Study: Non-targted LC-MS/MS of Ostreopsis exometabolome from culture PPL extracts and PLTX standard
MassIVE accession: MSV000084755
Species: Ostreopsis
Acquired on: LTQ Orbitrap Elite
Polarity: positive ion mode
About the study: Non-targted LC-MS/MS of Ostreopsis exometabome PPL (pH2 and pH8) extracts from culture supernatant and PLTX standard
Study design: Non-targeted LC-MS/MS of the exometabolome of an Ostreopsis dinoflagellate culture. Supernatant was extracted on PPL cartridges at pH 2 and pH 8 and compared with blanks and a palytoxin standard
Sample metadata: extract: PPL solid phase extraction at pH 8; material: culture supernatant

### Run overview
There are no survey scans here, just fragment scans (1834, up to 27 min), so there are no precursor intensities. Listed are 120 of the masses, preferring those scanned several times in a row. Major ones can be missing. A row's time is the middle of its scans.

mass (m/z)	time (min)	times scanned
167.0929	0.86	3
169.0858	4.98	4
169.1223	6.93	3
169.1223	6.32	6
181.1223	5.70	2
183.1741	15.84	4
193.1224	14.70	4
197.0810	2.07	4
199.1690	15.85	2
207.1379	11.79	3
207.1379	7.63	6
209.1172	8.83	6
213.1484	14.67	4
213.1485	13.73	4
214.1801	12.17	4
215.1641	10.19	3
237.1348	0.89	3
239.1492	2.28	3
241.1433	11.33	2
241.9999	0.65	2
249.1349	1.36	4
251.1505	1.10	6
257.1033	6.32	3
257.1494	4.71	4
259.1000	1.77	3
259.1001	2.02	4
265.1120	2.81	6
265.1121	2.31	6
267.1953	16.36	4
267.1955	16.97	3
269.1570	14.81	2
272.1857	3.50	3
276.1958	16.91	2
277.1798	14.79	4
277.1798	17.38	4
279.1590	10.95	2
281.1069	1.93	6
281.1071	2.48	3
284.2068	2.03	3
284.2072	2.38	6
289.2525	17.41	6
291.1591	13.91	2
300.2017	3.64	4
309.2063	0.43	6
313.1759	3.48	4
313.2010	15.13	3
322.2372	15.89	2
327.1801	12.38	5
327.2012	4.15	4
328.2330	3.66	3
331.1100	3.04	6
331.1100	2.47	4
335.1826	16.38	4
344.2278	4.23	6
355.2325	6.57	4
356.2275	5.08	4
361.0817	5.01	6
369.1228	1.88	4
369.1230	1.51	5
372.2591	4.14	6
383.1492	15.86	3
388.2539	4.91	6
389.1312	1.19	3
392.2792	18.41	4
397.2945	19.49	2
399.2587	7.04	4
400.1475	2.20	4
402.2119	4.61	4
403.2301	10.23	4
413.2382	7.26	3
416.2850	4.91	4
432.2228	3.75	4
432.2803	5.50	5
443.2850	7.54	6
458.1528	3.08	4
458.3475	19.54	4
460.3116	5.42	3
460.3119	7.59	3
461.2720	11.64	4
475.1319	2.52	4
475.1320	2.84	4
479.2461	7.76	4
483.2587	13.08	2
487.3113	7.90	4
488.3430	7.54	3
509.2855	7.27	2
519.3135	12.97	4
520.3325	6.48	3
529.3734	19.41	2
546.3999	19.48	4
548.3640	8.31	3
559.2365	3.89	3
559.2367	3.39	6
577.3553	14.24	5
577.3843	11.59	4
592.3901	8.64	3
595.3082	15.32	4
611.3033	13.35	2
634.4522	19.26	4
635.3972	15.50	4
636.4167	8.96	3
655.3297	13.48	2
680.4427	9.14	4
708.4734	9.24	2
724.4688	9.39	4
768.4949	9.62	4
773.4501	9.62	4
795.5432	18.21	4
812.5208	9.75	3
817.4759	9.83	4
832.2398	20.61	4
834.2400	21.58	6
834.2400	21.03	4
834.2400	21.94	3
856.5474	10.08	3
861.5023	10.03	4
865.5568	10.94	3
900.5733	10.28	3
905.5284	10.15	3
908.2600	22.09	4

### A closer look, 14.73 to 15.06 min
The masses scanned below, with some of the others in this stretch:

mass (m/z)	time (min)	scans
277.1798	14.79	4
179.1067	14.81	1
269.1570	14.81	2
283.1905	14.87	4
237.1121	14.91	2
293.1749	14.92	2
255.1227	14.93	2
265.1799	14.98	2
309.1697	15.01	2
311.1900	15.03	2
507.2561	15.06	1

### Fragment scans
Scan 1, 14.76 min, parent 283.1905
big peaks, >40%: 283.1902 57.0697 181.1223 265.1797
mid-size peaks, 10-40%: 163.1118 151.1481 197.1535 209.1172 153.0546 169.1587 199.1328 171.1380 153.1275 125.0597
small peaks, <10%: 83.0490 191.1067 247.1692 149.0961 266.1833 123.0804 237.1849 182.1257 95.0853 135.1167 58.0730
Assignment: Likely formula C16H26O4 ([M+H]+, ion C16H27O4+). (p = 0.85).
Annotated peaks:
- 57.0697 C4H9+
- 83.0490 C5H7O+
- 95.0853 C7H11+
- 123.0804 C8H11O+
- 125.0597 C7H9O2+
- 135.1167 C10H15+
- 149.0961 C10H13O+
- 151.1481 C11H19+
- 153.0546 C8H9O3+
- 153.1275 C10H17O+
- 163.1118 C11H15O+
- 169.1587 C11H21O+
- 171.1380 C10H19O2+
- 181.1223 C11H17O2+
- 197.1535 C12H21O2+ loss of C4H6O2
- 199.1328 C11H19O3+ loss of C5H8O
- 209.1172 C12H17O3+ loss of C4H10O
- 237.1849 C15H25O2+ loss of CH2O2
- 247.1692 C16H23O2+ loss of 2 H2O
- 265.1797 C16H25O3+ loss of H2O
- 283.1902 C16H27O4+ precursor

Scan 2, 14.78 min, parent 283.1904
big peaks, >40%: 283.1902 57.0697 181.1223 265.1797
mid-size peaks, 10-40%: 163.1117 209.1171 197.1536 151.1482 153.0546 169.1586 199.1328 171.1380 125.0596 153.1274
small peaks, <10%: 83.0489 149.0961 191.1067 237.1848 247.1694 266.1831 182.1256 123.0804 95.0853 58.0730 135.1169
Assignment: Composition C16H27O4+; not identified further. (p = 0.93).
Annotated peaks:
- 57.0697 C4H9+
- 83.0489 C5H7O+
- 95.0853 C7H11+
- 123.0804 C8H11O+
- 125.0596 C7H9O2+
- 135.1169 C10H15+
- 149.0961 C10H13O+
- 151.1482 C11H19+
- 153.0546 C8H9O3+
- 153.1274 C10H17O+
- 163.1117 C11H15O+
- 169.1586 C11H21O+
- 171.1380 C10H19O2+
- 181.1223 C11H17O2+
- 197.1536 C12H21O2+ loss of C4H6O2
- 199.1328 C11H19O3+ loss of C5H8O
- 209.1171 C12H17O3+ loss of C4H10O
- 237.1848 C15H25O2+ loss of CH2O2
- 247.1694 C16H23O2+ loss of 2 H2O
- 265.1797 C16H25O3+ loss of H2O
- 283.1902 C16H27O4+ precursor

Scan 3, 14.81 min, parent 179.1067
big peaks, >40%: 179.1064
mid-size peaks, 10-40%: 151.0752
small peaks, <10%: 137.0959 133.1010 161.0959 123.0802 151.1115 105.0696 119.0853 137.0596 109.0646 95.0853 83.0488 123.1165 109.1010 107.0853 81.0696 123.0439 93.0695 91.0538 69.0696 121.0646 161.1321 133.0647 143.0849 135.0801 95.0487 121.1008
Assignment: Composition C11H15O2+; not identified further. (p = 1.00). Class: Organooxygen compounds.
Annotated peaks:
- 69.0696 C5H9+
- 81.0696 C6H9+ loss of C5H6O2
- 83.0488 C5H7O+ loss of C6H8O
- 91.0538 C7H7+ loss of C4H8O2
- 93.0695 C7H9+ loss of C4H6O2
- 95.0487 C6H7O+ loss of C5H8O
- 95.0853 C7H11+ loss of C4H4O2
- 105.0696 C8H9+ loss of C3H6O2
- 107.0853 C8H11+ loss of C3H4O2
- 109.0646 C7H9O+ loss of C4H6O
- 109.1010 C8H13+ loss of C3H2O2
- 119.0853 C9H11+ loss of C2H4O2
- 121.0646 C8H9O+ loss of C3H6O
- 121.1008 C9H13+ loss of C2H2O2
- 123.0439 C7H7O2+ loss of C4H8
- 123.0802 C8H11O+ loss of C3H4O
- 123.1165 C9H15+ loss of C2O2
- 133.0647 C9H9O+ loss of C2H6O
- 133.1010 C10H13+ loss of CH2O2
- 135.0801 C9H11O+ loss of C2H4O
- 137.0596 C8H9O2+ loss of C3H6
- 137.0959 C9H13O+ loss of C2H2O
- 143.0849 C11H11+ loss of 2 H2O
- 151.0752 C9H11O2+ loss of C2H4
- 151.1115 C10H15O+ loss of CO
- 161.0959 C11H13O+ loss of H2O
- 179.1064 C11H15O2+ precursor

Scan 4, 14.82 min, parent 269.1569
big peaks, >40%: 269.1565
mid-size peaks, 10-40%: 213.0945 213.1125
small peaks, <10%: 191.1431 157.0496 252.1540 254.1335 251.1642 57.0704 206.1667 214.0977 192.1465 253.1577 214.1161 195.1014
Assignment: Likely formula C15H24O2S ([M+H]+, ion C15H25O2S+). (p = 0.90). Class: Benzene and substituted derivatives.
Structure candidates for C15H24O2S [M+H]+, most likely first:
- 2,6-ditert-butyl-4-methylsulfinylphenol, CS(=O)c1cc(C(C)(C)C)c(O)c(C(C)(C)C)c1 (0.48)
- none of these (0.52)
Annotated peaks:
- 57.0704 C4H9+
- 191.1431 C13H19O+ loss of C2H6OS
- 206.1667 C14H22O+•
- 213.0945 C11H17O2S+ loss of C4H8
- 252.1540 C15H24OS+•
- 254.1335 C14H22O2S+•
- 269.1565 C15H25O2S+ precursor

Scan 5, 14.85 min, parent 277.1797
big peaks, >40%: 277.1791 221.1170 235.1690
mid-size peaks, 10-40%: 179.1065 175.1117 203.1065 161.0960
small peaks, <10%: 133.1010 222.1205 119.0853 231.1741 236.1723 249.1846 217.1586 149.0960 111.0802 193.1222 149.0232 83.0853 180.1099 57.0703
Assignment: Composition C17H25O3+; not identified further. (p = 1.00).
Annotated peaks:
- 57.0703 C4H9+
- 83.0853 C6H11+
- 111.0802 C7H11O+
- 119.0853 C9H11+
- 133.1010 C10H13+
- 149.0232 C8H5O3+
- 149.0960 C10H13O+
- 161.0960 C11H13O+
- 175.1117 C12H15O+
- 179.1065 C11H15O2+ loss of C6H10O
- 193.1222 C12H17O2+ loss of C5H8O
- 203.1065 C13H15O2+ loss of C4H10O
- 217.1586 C15H21O+ loss of C2H4O2
- 221.1170 C13H17O3+ loss of C4H8
- 231.1741 C16H23O+ loss of CH2O2
- 235.1690 C15H23O2+ loss of C2H2O
- 249.1846 C16H25O2+ loss of CO
- 277.1791 C17H25O3+ precursor

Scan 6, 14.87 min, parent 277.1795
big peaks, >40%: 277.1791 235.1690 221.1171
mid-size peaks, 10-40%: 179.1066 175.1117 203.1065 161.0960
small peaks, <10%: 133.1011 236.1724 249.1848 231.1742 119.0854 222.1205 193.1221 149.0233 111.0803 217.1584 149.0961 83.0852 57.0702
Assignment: Composition C17H25O3+; not identified further. (p = 1.00).
Annotated peaks:
- 57.0702 C4H9+
- 83.0852 C6H11+
- 111.0803 C7H11O+
- 119.0854 C9H11+
- 133.1011 C10H13+
- 149.0233 C8H5O3+
- 149.0961 C10H13O+
- 161.0960 C11H13O+
- 175.1117 C12H15O+
- 179.1066 C11H15O2+ loss of C6H10O
- 193.1221 C12H17O2+ loss of C5H8O
- 203.1065 C13H15O2+ loss of C4H10O
- 217.1584 C15H21O+ loss of C2H4O2
- 221.1171 C13H17O3+ loss of C4H8
- 231.1742 C16H23O+ loss of CH2O2
- 235.1690 C15H23O2+ loss of C2H2O
- 249.1848 C16H25O2+ loss of CO
- 277.1791 C17H25O3+ precursor

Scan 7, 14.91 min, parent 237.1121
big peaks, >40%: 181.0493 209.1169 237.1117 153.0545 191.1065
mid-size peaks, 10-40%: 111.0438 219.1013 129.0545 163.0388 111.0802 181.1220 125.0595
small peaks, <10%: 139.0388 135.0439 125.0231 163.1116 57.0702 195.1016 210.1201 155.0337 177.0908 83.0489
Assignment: Composition C13H17O4+; not identified further. (p = 0.99).
Annotated peaks:
- 57.0702 C4H9+
- 83.0489 C5H7O+
- 111.0438 C6H7O2+
- 111.0802 C7H11O+
- 125.0231 C6H5O3+
- 125.0595 C7H9O2+
- 129.0545 C6H9O3+
- 135.0439 C8H7O2+
- 139.0388 C7H7O3+ loss of C6H10O
- 153.0545 C8H9O3+ loss of C5H8O
- 155.0337 C7H7O4+ loss of C6H10
- 163.0388 C9H7O3+ loss of C4H10O
- 163.1116 C11H15O+ loss of C2H2O3
- 177.0908 C11H13O2+ loss of C2H4O2
- 181.0493 C9H9O4+ loss of C4H8
- 181.1220 C11H17O2+ loss of C2O2
- 191.1065 C12H15O2+ loss of CH2O2
- 195.1016 C11H15O3+ loss of C2H2O
- 209.1169 C12H17O3+ loss of CO
- 219.1013 C13H15O3+ loss of H2O
- 237.1117 C13H17O4+ precursor

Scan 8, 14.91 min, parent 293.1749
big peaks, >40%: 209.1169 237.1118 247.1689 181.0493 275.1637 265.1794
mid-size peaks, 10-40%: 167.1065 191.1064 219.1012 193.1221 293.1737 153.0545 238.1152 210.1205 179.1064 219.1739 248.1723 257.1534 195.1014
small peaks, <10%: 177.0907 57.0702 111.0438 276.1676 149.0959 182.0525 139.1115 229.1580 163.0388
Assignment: Composition C17H25O4+; not identified further. (p = 1.00).
Annotated peaks:
- 57.0702 C4H9+
- 111.0438 C6H7O2+
- 139.1115 C9H15O+
- 149.0959 C10H13O+
- 153.0545 C8H9O3+
- 163.0388 C9H7O3+
- 167.1065 C10H15O2+
- 177.0907 C11H13O2+
- 179.1064 C11H15O2+
- 181.0493 C9H9O4+
- 191.1064 C12H15O2+
- 193.1221 C12H17O2+
- 195.1014 C11H15O3+ loss of C6H10O
- 209.1169 C12H17O3+ loss of C5H8O
- 219.1012 C13H15O3+ loss of C4H10O
- 219.1739 C15H23O+ loss of C2H2O3
- 229.1580 C16H21O+ loss of CH2O2 + H2O
- 237.1118 C13H17O4+ loss of C4H8
- 247.1689 C16H23O2+ loss of CH2O2
- 257.1534 C17H21O2+ loss of 2 H2O
- 265.1794 C16H25O3+ loss of CO
- 275.1637 C17H23O3+ loss of H2O
- 293.1737 C17H25O4+ precursor

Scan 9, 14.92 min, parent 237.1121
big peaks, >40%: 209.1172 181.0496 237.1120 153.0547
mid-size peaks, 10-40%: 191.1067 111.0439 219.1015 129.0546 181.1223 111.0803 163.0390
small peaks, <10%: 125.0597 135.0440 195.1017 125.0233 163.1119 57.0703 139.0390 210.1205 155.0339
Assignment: Composition C13H17O4+; not identified further. (p = 0.99).
Annotated peaks:
- 57.0703 C4H9+
- 111.0439 C6H7O2+
- 111.0803 C7H11O+
- 125.0233 C6H5O3+
- 125.0597 C7H9O2+
- 129.0546 C6H9O3+
- 135.0440 C8H7O2+
- 139.0390 C7H7O3+ loss of C6H10O
- 153.0547 C8H9O3+ loss of C5H8O
- 155.0339 C7H7O4+ loss of C6H10
- 163.0390 C9H7O3+ loss of C4H10O
- 163.1119 C11H15O+ loss of C2H2O3
- 181.0496 C9H9O4+ loss of C4H8
- 181.1223 C11H17O2+ loss of C2O2
- 191.1067 C12H15O2+ loss of CH2O2
- 195.1017 C11H15O3+ loss of C2H2O
- 209.1172 C12H17O3+ loss of CO
- 219.1015 C13H15O3+ loss of H2O
- 237.1120 C13H17O4+ precursor

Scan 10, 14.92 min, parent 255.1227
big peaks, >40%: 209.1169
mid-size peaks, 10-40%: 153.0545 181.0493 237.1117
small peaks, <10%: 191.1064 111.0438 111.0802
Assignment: Likely formula C13H18O5 ([M+H]+, ion C13H19O5+). (p = 0.95).
Structure candidates for C13H18O5 [M+H]+, most likely first:
- CC(=O)C(CC(=O)O)C1=C(O)CC(C)(C)CC1=O (0.26)
- CC1(C)CC(=O)C(=C(O)CCCC(=O)O)C(=O)C1 (0.22)
- CC1(C)CC2(C)CC(=O)C1C(C(=O)O)C2C(=O)O (0.09)
- none of these (0.43)
Annotated peaks:
- 111.0438 C6H7O2+
- 111.0802 C7H11O+
- 153.0545 C8H9O3+
- 181.0493 C9H9O4+ loss of C4H10O
- 191.1064 C12H15O2+ loss of CH2O2 + H2O
- 209.1169 C12H17O3+ loss of CH2O2
- 237.1117 C13H17O4+ loss of H2O

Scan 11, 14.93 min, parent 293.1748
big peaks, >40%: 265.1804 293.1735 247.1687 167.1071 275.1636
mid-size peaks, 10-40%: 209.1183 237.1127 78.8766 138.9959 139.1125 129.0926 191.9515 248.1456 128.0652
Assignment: Composition C17H25O4+; not identified further. (p = 0.99).
Annotated peaks:
- 139.1125 C9H15O+
- 167.1071 C10H15O2+
- 237.1127 C13H17O4+ loss of C4H8
- 247.1687 C16H23O2+ loss of CH2O2
- 265.1804 C16H25O3+ loss of CO
- 275.1636 C17H23O3+ loss of H2O
- 293.1735 C17H25O4+ precursor

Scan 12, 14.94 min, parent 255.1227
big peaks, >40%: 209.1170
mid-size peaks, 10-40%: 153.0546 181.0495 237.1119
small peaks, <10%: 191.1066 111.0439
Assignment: Likely formula C13H18O5 ([M+H]+, ion C13H19O5+). (p = 0.95).
Structure candidates for C13H18O5 [M+H]+, most likely first:
- CC(=O)C(CC(=O)O)C1=C(O)CC(C)(C)CC1=O (0.26)
- CC1(C)CC(=O)C(=C(O)CCCC(=O)O)C(=O)C1 (0.22)
- CC1(C)CC2(C)CC(=O)C1C(C(=O)O)C2C(=O)O (0.09)
- none of these (0.43)
Annotated peaks:
- 111.0439 C6H7O2+
- 153.0546 C8H9O3+
- 181.0495 C9H9O4+ loss of C4H10O
- 191.1066 C12H15O2+ loss of CH2O2 + H2O
- 209.1170 C12H17O3+ loss of CH2O2
- 237.1119 C13H17O4+ loss of H2O

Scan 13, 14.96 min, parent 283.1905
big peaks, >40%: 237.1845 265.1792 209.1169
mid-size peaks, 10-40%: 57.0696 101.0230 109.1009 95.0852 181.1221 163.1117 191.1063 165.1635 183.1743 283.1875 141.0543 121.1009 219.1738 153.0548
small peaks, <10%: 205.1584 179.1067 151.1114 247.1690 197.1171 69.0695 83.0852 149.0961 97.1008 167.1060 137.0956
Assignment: Composition C16H27O4+; not identified further. (p = 0.98).
Annotated peaks:
- 57.0696 C4H9+
- 69.0695 C5H9+
- 83.0852 C6H11+
- 95.0852 C7H11+
- 97.1008 C7H13+
- 101.0230 C4H5O3+
- 109.1009 C8H13+
- 121.1009 C9H13+
- 137.0956 C9H13O+
- 141.0543 C7H9O3+
- 149.0961 C10H13O+
- 151.1114 C10H15O+
- 153.0548 C8H9O3+
- 163.1117 C11H15O+
- 165.1635 C12H21+
- 167.1060 C10H15O2+
- 179.1067 C11H15O2+
- 181.1221 C11H17O2+
- 183.1743 C12H23O+
- 197.1171 C11H17O3+ loss of C5H10O
- 205.1584 C14H21O+ loss of C2H6O3
- 209.1169 C12H17O3+ loss of C4H10O
- 219.1738 C15H23O+ loss of CH2O2 + H2O
- 237.1845 C15H25O2+ loss of CH2O2
- 247.1690 C16H23O2+ loss of 2 H2O
- 265.1792 C16H25O3+ loss of H2O
- 283.1875 C16H27O4+ precursor

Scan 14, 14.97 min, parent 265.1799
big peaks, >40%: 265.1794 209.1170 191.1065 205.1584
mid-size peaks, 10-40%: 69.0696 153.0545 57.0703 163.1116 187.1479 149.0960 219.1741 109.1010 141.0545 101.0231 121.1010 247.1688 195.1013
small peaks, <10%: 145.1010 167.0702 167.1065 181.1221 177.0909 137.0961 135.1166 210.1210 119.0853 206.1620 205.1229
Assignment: Composition C16H25O3+; not identified further. (p = 0.99).
Annotated peaks:
- 57.0703 C4H9+
- 69.0696 C5H9+
- 101.0231 C4H5O3+
- 109.1010 C8H13+
- 119.0853 C9H11+
- 121.1010 C9H13+
- 135.1166 C10H15+
- 137.0961 C9H13O+
- 141.0545 C7H9O3+
- 145.1010 C11H13+
- 149.0960 C10H13O+
- 153.0545 C8H9O3+
- 163.1116 C11H15O+
- 167.0702 C9H11O3+ loss of C7H14
- 167.1065 C10H15O2+ loss of C6H10O
- 177.0909 C11H13O2+ loss of C5H12O
- 181.1221 C11H17O2+ loss of C5H8O
- 187.1479 C14H19+ loss of C2H6O3
- 191.1065 C12H15O2+ loss of C4H10O
- 195.1013 C11H15O3+ loss of C5H10
- 205.1229 C13H17O2+ loss of C3H8O
- 205.1584 C14H21O+ loss of C2H4O2
- 209.1170 C12H17O3+ loss of C4H8
- 219.1741 C15H23O+ loss of CH2O2
- 247.1688 C16H23O2+ loss of H2O
- 265.1794 C16H25O3+ precursor

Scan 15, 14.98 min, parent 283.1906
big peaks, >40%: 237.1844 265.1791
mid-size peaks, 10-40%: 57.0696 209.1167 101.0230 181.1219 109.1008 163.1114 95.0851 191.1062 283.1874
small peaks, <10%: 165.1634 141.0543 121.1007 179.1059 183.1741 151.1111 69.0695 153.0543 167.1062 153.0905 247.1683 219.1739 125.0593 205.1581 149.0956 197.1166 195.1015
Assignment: Likely formula C16H26O4 ([M+H]+, ion C16H27O4+). (p = 0.96).
Annotated peaks:
- 57.0696 C4H9+
- 69.0695 C5H9+
- 95.0851 C7H11+
- 101.0230 C4H5O3+
- 109.1008 C8H13+
- 121.1007 C9H13+
- 125.0593 C7H9O2+
- 141.0543 C7H9O3+
- 149.0956 C10H13O+
- 151.1111 C10H15O+
- 153.0543 C8H9O3+
- 153.0905 C9H13O2+
- 163.1114 C11H15O+
- 165.1634 C12H21+
- 167.1062 C10H15O2+
- 179.1059 C11H15O2+
- 181.1219 C11H17O2+
- 183.1741 C12H23O+
- 195.1015 C11H15O3+ loss of C5H12O
- 197.1166 C11H17O3+ loss of C5H10O
- 205.1581 C14H21O+ loss of C2H6O3
- 209.1167 C12H17O3+ loss of C4H10O
- 219.1739 C15H23O+ loss of CH2O2 + H2O
- 237.1844 C15H25O2+ loss of CH2O2
- 247.1683 C16H23O2+ loss of 2 H2O
- 265.1791 C16H25O3+ loss of H2O
- 283.1874 C16H27O4+ precursor

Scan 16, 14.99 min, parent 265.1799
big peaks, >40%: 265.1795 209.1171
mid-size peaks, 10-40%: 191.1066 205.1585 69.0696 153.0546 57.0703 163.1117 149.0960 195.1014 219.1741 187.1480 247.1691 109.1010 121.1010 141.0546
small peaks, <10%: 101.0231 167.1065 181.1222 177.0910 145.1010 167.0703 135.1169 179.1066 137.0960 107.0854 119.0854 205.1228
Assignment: Composition C16H25O3+; not identified further. (p = 0.99).
Annotated peaks:
- 57.0703 C4H9+
- 69.0696 C5H9+
- 101.0231 C4H5O3+
- 107.0854 C8H11+
- 109.1010 C8H13+
- 119.0854 C9H11+
- 121.1010 C9H13+
- 135.1169 C10H15+
- 137.0960 C9H13O+
- 141.0546 C7H9O3+
- 145.1010 C11H13+
- 149.0960 C10H13O+
- 153.0546 C8H9O3+
- 163.1117 C11H15O+
- 167.0703 C9H11O3+ loss of C7H14
- 167.1065 C10H15O2+ loss of C6H10O
- 177.0910 C11H13O2+ loss of C5H12O
- 179.1066 C11H15O2+ loss of C5H10O
- 181.1222 C11H17O2+ loss of C5H8O
- 187.1480 C14H19+ loss of C2H6O3
- 191.1066 C12H15O2+ loss of C4H10O
- 195.1014 C11H15O3+ loss of C5H10
- 205.1228 C13H17O2+ loss of C3H8O
- 205.1585 C14H21O+ loss of C2H4O2
- 209.1171 C12H17O3+ loss of C4H8
- 219.1741 C15H23O+ loss of CH2O2
- 247.1691 C16H23O2+ loss of H2O
- 265.1795 C16H25O3+ precursor

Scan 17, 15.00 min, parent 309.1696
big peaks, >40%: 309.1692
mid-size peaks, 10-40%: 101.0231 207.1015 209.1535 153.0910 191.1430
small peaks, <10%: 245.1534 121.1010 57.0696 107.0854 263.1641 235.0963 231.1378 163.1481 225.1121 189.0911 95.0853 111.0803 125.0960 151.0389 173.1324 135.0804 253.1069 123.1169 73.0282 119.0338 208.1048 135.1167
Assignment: Composition C17H25O5+; not identified further. (p = 0.93).
Annotated peaks:
- 57.0696 C4H9+
- 73.0282 C3H5O2+
- 95.0853 C7H11+
- 101.0231 C4H5O3+
- 107.0854 C8H11+
- 111.0803 C7H11O+
- 119.0338 C4H7O4+
- 121.1010 C9H13+
- 123.1169 C9H15+
- 125.0960 C8H13O+
- 135.0804 C9H11O+
- 135.1167 C10H15+
- 151.0389 C8H7O3+
- 153.0910 C9H13O2+
- 163.1481 C12H19+
- 173.1324 C13H17+
- 189.0911 C12H13O2+
- 191.1430 C13H19O+
- 207.1015 C12H15O3+
- 209.1535 C13H21O2+
- 225.1121 C12H17O4+ loss of C5H8O
- 231.1378 C15H19O2+ loss of C2H6O3
- 235.0963 C13H15O4+ loss of C4H10O
- 245.1534 C16H21O2+ loss of CH2O2 + H2O
- 253.1069 C13H17O5+ loss of C4H8
- 263.1641 C16H23O3+ loss of CH2O2
- 309.1692 C17H25O5+ precursor

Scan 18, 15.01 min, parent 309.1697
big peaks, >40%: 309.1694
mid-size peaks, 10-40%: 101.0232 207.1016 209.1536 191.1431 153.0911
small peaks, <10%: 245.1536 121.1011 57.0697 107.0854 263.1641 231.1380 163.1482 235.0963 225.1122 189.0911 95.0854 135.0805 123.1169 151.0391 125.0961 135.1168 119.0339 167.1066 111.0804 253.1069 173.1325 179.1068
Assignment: Composition C17H25O5+; not identified further. (p = 0.93).
Annotated peaks:
- 57.0697 C4H9+
- 95.0854 C7H11+
- 101.0232 C4H5O3+
- 107.0854 C8H11+
- 111.0804 C7H11O+
- 119.0339 C4H7O4+
- 121.1011 C9H13+
- 123.1169 C9H15+
- 125.0961 C8H13O+
- 135.0805 C9H11O+
- 135.1168 C10H15+
- 151.0391 C8H7O3+
- 153.0911 C9H13O2+
- 163.1482 C12H19+
- 167.1066 C10H15O2+
- 173.1325 C13H17+
- 179.1068 C11H15O2+
- 189.0911 C12H13O2+
- 191.1431 C13H19O+
- 207.1016 C12H15O3+
- 209.1536 C13H21O2+
- 225.1122 C12H17O4+ loss of C5H8O
- 231.1380 C15H19O2+ loss of C2H6O3
- 235.0963 C13H15O4+ loss of C4H10O
- 245.1536 C16H21O2+ loss of CH2O2 + H2O
- 253.1069 C13H17O5+ loss of C4H8
- 263.1641 C16H23O3+ loss of CH2O2
- 309.1694 C17H25O5+ precursor

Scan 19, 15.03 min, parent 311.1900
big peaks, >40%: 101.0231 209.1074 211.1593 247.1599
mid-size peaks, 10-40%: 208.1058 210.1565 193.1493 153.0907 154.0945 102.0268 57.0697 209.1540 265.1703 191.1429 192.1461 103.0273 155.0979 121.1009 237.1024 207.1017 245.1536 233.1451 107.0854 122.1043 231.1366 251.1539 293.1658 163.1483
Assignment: Low-mass fragments fit 163.1483 C12H19+, 121.1009 C9H13+, 107.0854 C8H11+, 101.0231 C4H5O3+, 57.0697 C4H9+. Formula: undetermined. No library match.

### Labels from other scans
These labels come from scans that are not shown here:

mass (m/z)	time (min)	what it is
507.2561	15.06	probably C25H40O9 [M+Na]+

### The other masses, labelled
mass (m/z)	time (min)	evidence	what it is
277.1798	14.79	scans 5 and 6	C17H25O3+
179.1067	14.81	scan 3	C11H15O2+
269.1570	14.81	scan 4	probably C15H24O2S [M+H]+
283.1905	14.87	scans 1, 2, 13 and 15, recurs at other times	probably C16H26O4 [M+H]+ (perhaps background, or a peak's tail)
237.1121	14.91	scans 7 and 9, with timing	probably [M+H-H2O]+ of the molecule that gives 255.1227 (C13H18O5)
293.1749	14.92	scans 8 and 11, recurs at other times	C17H25O4+ (perhaps background, or a peak's tail)
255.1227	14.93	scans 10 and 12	probably C13H18O5 [M+H]+
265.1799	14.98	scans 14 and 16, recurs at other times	C16H25O3+ (perhaps background, or a peak's tail)
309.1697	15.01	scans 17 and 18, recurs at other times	C17H25O5+ (perhaps background, or a peak's tail)
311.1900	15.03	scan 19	not assigned

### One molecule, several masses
- At 14.93 min, 2 masses probably come from one molecule, C13H18O5: 255.1227 [M+H]+ and 237.1121 [M+H-H2O]+.